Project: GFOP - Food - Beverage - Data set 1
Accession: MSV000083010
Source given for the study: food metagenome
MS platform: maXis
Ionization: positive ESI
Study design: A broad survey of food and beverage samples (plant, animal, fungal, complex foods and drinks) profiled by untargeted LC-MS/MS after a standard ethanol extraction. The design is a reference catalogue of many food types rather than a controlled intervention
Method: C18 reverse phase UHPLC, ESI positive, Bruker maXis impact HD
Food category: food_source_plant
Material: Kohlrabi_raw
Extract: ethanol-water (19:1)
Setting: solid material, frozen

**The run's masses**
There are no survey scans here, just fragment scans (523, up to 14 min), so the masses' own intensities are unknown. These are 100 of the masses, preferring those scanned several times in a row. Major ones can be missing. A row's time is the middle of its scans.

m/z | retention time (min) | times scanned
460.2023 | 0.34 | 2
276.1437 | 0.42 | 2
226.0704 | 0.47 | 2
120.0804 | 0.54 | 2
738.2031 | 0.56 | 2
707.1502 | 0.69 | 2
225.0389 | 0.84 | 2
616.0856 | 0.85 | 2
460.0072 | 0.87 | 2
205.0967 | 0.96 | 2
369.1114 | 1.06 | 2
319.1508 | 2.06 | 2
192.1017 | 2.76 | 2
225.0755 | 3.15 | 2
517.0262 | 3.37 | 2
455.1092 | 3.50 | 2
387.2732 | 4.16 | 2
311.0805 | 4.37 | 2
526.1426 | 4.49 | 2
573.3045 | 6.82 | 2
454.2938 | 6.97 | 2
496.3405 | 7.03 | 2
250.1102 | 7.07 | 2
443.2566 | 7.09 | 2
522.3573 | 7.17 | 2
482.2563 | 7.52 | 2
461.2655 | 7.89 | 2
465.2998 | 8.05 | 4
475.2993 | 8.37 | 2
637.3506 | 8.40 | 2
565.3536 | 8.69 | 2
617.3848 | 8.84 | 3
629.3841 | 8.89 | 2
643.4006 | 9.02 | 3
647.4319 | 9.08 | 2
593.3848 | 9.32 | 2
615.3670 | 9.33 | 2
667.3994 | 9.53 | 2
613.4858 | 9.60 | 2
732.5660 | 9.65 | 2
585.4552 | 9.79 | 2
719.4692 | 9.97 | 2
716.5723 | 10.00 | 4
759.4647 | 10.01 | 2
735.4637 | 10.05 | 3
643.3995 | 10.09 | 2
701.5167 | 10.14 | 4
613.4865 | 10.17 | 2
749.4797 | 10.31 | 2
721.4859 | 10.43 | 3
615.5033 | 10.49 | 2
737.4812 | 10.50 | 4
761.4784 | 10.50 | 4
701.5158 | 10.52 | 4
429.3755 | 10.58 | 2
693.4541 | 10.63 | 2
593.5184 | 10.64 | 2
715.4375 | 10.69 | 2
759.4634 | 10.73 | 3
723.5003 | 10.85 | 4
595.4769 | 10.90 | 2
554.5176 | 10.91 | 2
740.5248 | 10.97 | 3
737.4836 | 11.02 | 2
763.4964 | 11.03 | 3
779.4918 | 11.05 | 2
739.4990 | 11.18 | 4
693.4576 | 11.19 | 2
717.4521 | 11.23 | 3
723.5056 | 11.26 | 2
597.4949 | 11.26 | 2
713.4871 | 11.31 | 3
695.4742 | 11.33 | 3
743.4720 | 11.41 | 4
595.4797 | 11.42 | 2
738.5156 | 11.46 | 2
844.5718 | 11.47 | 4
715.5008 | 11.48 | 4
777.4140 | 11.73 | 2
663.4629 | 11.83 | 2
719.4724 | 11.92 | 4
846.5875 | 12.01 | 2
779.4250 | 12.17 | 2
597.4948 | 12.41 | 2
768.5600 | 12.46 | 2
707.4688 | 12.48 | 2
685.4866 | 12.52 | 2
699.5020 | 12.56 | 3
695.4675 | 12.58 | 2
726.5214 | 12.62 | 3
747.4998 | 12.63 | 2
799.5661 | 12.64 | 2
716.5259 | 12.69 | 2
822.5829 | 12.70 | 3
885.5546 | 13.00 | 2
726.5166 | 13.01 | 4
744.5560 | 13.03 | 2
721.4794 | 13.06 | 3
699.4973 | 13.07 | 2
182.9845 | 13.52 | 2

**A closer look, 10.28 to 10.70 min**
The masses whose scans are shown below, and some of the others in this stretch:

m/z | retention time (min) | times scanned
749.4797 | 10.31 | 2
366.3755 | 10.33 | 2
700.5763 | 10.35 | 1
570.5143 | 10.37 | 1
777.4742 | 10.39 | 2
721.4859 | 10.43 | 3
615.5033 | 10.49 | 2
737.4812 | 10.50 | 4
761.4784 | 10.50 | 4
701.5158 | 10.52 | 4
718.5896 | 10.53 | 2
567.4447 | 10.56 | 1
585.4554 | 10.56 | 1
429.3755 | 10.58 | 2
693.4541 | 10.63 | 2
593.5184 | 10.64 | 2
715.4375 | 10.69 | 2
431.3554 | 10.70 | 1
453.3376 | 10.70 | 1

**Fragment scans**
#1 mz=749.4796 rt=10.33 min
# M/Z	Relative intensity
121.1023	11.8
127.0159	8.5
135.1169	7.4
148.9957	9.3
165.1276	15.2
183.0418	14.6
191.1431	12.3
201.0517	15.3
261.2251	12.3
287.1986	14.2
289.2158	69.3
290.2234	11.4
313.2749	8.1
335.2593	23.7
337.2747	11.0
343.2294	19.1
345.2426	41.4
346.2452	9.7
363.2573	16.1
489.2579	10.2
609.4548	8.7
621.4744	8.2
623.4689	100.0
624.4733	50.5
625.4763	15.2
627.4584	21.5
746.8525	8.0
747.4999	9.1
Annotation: Small ions: 135.1169 C10H15+.

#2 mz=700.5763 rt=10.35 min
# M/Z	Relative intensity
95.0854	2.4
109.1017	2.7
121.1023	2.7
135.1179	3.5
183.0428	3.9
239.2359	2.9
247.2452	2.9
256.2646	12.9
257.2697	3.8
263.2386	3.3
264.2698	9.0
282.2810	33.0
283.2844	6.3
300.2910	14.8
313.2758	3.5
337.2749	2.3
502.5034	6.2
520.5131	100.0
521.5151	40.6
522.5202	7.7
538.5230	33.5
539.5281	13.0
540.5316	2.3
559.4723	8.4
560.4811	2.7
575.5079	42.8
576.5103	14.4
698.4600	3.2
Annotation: The ion is C40H78NO8+.

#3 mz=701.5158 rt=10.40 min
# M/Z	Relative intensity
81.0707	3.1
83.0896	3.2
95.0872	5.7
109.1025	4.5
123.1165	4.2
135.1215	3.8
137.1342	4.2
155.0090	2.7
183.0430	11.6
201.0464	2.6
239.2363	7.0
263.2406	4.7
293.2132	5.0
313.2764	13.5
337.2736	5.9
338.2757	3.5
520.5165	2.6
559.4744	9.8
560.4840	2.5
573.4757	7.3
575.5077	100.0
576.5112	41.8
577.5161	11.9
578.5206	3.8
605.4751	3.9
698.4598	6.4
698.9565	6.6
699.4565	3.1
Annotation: The ion is C39H74O8P+. This scan alone may not settle the call.

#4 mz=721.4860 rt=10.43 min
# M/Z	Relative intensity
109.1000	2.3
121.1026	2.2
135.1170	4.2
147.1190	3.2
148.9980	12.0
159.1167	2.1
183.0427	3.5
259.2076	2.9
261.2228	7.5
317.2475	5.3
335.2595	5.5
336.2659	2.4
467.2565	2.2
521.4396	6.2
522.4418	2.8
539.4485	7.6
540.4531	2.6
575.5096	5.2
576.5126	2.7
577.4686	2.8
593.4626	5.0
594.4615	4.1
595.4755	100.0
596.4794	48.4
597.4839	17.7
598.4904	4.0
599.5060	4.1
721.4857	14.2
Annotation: [M+H]+ of C41H69O8P; a weak lead is CCC=CCC=CCC=CCC=CCCCCC(=O)OC(COC(=O)CCCCCCCC=CCC=CCCCCC)COP(=O)(O)OCC or something close to it. Class: Glycerophospholipids.
Peaks:
  721.4857: C41H70O8P+ (precursor)
  599.5060: C39H67O4+
  595.4755: C39H63O4+
  539.4485: C36H59O3+
  335.2595: C21H35O3+
  317.2475: C21H33O2+
  261.2228: C18H29O+
  135.1170: C10H15+

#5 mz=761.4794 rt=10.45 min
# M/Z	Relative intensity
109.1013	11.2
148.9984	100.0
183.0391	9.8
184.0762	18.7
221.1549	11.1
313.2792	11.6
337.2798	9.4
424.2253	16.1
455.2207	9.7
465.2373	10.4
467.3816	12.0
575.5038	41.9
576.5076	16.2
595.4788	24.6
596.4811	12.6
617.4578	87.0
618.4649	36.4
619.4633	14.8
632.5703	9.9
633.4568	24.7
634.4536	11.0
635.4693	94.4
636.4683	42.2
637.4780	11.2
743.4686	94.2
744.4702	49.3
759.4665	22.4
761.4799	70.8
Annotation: Precursor loses H2O to 743.4686. Small ions: 109.1013 C8H13+.

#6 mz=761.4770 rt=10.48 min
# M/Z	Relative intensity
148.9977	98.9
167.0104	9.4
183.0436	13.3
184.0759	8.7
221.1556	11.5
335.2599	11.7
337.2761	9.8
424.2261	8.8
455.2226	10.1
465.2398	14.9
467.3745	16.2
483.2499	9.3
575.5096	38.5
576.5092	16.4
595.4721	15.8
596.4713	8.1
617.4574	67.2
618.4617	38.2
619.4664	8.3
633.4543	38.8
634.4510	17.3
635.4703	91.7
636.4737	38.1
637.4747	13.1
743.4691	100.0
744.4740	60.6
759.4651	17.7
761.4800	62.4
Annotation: Precursor loses H2O to 743.4691.

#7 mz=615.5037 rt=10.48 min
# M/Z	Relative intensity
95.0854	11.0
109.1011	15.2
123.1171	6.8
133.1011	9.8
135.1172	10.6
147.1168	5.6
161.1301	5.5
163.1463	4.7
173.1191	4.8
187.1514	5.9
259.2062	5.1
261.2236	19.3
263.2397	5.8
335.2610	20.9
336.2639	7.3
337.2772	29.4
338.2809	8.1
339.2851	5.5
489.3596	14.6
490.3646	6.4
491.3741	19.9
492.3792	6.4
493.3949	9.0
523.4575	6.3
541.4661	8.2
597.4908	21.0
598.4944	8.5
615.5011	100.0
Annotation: Precursor loses H2O to 597.4908. Small ions: 147.1168 C11H15+, 135.1172 C10H15+, 133.1011 C10H13+, 123.1171 C9H15+, 109.1011 C8H13+, 95.0854 C7H11+.

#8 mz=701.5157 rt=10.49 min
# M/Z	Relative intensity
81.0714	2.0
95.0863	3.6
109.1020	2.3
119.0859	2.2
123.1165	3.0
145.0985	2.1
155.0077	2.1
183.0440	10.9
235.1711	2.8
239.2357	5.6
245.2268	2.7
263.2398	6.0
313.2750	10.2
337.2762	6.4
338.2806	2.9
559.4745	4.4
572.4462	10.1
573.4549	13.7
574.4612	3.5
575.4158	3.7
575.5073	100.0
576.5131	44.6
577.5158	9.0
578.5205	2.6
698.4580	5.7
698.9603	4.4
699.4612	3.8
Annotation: The ion is C39H74O8P+.

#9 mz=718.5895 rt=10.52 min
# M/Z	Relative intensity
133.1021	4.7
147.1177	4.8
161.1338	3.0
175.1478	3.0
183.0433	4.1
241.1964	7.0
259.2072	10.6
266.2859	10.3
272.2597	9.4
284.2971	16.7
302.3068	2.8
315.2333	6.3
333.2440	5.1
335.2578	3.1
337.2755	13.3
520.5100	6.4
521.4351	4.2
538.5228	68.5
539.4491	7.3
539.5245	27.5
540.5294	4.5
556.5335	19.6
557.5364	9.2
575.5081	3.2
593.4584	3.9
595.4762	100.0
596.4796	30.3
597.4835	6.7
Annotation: Precursor loses C6H10O5 to 556.5335, C6H12O6 to 538.5228. Candidate ion formulas, none certain: C44H81NO4P+, score 0.11.

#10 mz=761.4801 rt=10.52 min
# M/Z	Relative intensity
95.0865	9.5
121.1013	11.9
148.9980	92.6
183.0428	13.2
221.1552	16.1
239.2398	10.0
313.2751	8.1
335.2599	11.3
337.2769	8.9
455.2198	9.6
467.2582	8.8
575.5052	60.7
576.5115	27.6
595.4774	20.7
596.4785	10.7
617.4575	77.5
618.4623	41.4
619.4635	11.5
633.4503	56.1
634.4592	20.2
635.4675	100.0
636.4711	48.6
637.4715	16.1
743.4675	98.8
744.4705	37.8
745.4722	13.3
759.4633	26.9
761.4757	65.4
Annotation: Precursor loses H2O to 743.4675. Small ions: 121.1013 C9H13+, 95.0865 C7H11+.

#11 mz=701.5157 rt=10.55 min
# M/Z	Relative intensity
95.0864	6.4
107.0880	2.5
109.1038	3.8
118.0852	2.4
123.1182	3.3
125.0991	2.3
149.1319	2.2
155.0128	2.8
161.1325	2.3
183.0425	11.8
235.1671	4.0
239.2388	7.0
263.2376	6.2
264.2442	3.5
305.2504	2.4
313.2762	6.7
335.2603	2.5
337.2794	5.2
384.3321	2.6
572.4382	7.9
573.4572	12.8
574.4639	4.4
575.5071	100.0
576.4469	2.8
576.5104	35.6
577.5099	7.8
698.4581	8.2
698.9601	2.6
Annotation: The ion is C39H74O8P+.

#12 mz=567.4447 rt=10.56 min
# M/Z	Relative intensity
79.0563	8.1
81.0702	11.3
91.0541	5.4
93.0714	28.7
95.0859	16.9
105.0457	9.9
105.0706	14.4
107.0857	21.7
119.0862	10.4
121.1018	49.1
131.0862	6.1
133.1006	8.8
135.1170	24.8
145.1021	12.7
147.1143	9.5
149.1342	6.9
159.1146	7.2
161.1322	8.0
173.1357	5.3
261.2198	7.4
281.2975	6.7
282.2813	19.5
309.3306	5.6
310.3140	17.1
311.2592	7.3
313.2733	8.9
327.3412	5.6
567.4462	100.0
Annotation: Small ions: 161.1322 C12H17+, 145.1021 C11H13+, 135.1170 C10H15+, 133.1006 C10H13+, 131.0862 C10H11+, 121.1018 C9H13+, 119.0862 C9H11+, 107.0857 C8H11+, 105.0706 C8H9+, 95.0859 C7H11+, 91.0541 C7H7+, 81.0702 C6H9+.

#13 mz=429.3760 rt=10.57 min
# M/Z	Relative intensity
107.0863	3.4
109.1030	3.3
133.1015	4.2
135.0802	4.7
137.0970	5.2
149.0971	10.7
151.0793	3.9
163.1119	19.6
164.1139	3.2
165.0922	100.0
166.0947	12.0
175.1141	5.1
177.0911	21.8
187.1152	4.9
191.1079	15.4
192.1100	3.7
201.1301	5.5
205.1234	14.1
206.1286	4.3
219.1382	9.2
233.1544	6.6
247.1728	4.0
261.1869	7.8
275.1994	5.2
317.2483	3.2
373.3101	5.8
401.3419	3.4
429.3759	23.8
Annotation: Ion C29H49O2+, likely [M+H]+ of C29H48O2; structure open.

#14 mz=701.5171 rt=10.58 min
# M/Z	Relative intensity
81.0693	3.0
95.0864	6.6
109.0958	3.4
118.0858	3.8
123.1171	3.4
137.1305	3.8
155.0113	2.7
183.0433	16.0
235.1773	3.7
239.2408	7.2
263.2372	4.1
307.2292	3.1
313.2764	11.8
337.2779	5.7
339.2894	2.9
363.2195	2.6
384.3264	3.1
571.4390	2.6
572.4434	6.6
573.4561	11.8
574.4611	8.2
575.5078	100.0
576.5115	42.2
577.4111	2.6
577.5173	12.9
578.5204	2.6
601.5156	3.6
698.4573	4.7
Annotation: Best ion formula, uncertain: C39H74O8P+. This scan alone may not settle the call.

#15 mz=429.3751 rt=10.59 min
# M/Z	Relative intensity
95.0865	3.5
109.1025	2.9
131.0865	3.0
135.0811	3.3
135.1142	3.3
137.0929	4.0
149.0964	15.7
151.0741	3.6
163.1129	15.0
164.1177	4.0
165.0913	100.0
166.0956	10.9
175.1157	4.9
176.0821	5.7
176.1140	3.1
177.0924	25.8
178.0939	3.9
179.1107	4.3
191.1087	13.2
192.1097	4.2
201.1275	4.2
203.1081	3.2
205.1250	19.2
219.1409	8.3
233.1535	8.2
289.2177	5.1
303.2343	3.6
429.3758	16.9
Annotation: The ion is C29H49O2+. This scan alone may not settle the call.
Peaks:
  429.3758: C29H49O2+ (precursor)
  289.2177: C19H29O2+
  233.1535: C15H21O2+
  201.1275: C14H17O+
  165.0913: C10H13O2+
  149.0964: C10H13O+

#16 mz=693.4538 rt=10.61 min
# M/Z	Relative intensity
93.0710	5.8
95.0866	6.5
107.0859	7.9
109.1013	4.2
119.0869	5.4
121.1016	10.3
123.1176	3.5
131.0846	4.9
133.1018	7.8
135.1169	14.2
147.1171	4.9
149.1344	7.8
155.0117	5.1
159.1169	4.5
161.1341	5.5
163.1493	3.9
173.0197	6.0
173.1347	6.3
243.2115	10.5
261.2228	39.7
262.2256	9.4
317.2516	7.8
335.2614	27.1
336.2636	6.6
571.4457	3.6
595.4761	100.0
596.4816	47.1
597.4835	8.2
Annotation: The ion is C39H66O8P+.

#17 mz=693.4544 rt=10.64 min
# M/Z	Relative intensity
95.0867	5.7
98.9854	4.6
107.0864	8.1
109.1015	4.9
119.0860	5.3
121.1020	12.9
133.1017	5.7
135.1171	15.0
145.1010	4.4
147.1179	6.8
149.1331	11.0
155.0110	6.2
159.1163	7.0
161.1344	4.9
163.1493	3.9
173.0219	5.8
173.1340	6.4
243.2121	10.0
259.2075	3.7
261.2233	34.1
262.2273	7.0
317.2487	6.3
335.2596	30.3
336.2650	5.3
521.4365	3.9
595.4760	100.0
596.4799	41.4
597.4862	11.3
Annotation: The ion is C39H66O8P+.

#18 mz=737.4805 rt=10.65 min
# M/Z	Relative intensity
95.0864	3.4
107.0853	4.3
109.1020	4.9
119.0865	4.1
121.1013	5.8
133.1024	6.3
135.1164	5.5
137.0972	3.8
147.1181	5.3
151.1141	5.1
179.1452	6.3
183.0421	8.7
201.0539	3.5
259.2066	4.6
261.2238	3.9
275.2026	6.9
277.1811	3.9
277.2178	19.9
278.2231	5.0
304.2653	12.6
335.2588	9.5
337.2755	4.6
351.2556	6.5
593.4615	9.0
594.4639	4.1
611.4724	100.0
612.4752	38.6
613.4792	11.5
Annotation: Small ions: 135.1164 C10H15+, 121.1013 C9H13+.

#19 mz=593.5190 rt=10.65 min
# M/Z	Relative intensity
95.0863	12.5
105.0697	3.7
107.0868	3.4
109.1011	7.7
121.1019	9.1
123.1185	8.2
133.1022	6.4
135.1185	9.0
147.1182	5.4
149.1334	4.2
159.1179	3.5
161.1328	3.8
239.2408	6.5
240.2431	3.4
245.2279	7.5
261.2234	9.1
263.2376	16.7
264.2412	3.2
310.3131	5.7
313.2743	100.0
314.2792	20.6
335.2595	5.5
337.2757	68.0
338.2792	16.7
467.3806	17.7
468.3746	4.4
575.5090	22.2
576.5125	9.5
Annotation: Best ion formula, uncertain: C37H69O5+.
Peaks:
  337.2757: C21H37O3+
  335.2595: C21H35O3+
  313.2743: C19H37O3+
  263.2376: C18H31O+
  245.2279: C18H29+
  149.1334: C11H17+
  133.1022: C10H13+
  121.1019: C9H13+
  109.1011: C8H13+
  95.0863: C7H11+

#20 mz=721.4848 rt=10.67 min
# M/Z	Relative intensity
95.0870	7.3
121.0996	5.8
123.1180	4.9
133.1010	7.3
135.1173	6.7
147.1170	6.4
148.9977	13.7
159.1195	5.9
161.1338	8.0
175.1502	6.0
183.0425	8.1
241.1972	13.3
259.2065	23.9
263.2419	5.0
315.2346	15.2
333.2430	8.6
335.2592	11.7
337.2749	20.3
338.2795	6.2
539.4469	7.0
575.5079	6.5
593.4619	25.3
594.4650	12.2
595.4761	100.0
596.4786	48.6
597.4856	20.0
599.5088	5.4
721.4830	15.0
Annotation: The ion is C41H70O8P+.

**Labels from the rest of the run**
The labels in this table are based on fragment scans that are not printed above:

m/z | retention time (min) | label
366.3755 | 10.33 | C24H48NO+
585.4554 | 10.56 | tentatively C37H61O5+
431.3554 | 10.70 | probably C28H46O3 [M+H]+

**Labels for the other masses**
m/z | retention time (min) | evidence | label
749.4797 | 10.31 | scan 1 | no label
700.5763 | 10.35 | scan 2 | probably C40H78NO8+
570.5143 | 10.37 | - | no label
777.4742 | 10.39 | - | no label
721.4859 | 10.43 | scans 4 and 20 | tentatively CCC=CCC=CCC=CCC=CCCCCC(=O)OC(COC(=O)CCCCCCCC=CCC=CCCCCC)COP(=O)(O)OCC or an isomer, C41H69O8P [M+H]+
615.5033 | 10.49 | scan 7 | no label
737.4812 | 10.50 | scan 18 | no label
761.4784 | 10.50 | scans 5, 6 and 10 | no label
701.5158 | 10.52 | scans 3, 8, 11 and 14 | probably C39H74O8P+
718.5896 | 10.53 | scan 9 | no label
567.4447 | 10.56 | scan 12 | no label
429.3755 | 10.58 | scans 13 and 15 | probably C29H48O2 [M+H]+
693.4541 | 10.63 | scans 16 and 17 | probably C39H66O8P+
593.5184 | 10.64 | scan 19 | tentatively C37H69O5+
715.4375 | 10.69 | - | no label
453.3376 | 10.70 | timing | probably [M+Na]+ of the molecule that gives 431.3554 (C28H46O3)

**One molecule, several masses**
- At 10.70 min, 2 masses probably come from one molecule, C28H46O3: 431.3554 [M+H]+ and 453.3376 [M+Na]+.